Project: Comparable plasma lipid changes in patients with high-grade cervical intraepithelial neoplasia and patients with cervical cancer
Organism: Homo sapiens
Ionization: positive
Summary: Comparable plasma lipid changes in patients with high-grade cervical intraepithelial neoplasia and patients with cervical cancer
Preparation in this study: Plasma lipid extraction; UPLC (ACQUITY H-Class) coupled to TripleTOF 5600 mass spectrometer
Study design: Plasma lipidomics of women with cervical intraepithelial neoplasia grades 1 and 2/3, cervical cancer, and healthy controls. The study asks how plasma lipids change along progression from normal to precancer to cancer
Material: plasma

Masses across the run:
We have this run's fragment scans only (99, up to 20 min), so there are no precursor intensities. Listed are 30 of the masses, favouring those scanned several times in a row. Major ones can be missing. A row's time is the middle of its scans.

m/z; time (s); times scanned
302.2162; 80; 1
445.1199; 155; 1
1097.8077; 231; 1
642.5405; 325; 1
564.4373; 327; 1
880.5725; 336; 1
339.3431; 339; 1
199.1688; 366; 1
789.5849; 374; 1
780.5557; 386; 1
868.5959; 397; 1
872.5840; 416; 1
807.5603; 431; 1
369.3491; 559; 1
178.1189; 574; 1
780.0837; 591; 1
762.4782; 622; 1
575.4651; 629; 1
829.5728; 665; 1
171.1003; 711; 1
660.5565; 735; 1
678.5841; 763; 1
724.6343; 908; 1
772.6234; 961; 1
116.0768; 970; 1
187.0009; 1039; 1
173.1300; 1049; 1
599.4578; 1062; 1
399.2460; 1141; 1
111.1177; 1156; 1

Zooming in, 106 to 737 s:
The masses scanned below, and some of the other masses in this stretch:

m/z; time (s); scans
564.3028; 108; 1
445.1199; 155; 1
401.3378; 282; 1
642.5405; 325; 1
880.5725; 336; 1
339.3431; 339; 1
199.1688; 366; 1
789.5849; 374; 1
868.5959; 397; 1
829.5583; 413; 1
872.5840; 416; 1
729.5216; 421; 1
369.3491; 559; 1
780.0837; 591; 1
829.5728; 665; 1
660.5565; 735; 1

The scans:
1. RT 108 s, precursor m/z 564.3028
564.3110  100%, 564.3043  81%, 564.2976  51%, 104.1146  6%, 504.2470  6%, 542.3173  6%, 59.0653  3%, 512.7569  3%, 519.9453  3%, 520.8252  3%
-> Ion formula probably C28H48NNaO7P+. This ion alone may not settle the call.

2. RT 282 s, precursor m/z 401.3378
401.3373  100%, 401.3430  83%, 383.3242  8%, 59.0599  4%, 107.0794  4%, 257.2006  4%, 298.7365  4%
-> Ion formula probably C27H45O2+. This scan alone may not settle the call.

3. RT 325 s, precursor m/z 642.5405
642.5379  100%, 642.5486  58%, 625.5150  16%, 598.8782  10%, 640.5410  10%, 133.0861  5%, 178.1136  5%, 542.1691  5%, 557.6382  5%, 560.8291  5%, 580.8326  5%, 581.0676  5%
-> Likely inorganic or metal-containing ion.

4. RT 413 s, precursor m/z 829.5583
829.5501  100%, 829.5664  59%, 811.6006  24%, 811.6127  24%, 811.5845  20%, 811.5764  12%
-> Ion formula probably C48H79NO8P+. What was isolated is the M+1 isotope of that ion.

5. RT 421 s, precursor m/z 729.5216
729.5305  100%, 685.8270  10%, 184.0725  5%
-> Ion formula probably C40H75NO8P+. What was isolated is the M+1 isotope of that ion.

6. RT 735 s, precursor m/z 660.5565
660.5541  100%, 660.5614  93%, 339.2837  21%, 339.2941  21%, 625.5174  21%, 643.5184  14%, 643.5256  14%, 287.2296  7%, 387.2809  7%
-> Composition C41H74NO5+; not identified further.

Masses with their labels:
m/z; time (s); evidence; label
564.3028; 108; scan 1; tentatively C28H48NNaO7P+
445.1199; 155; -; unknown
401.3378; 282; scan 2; tentatively C27H45O2+
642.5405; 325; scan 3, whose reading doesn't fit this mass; unknown
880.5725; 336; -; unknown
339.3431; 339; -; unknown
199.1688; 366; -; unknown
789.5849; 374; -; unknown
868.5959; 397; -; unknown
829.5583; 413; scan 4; perhaps an isotope peak of C48H79NO8P+
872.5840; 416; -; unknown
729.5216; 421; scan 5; perhaps an isotope peak of C40H75NO8P+
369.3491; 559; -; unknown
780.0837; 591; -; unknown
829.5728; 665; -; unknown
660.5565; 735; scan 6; probably C41H74NO5+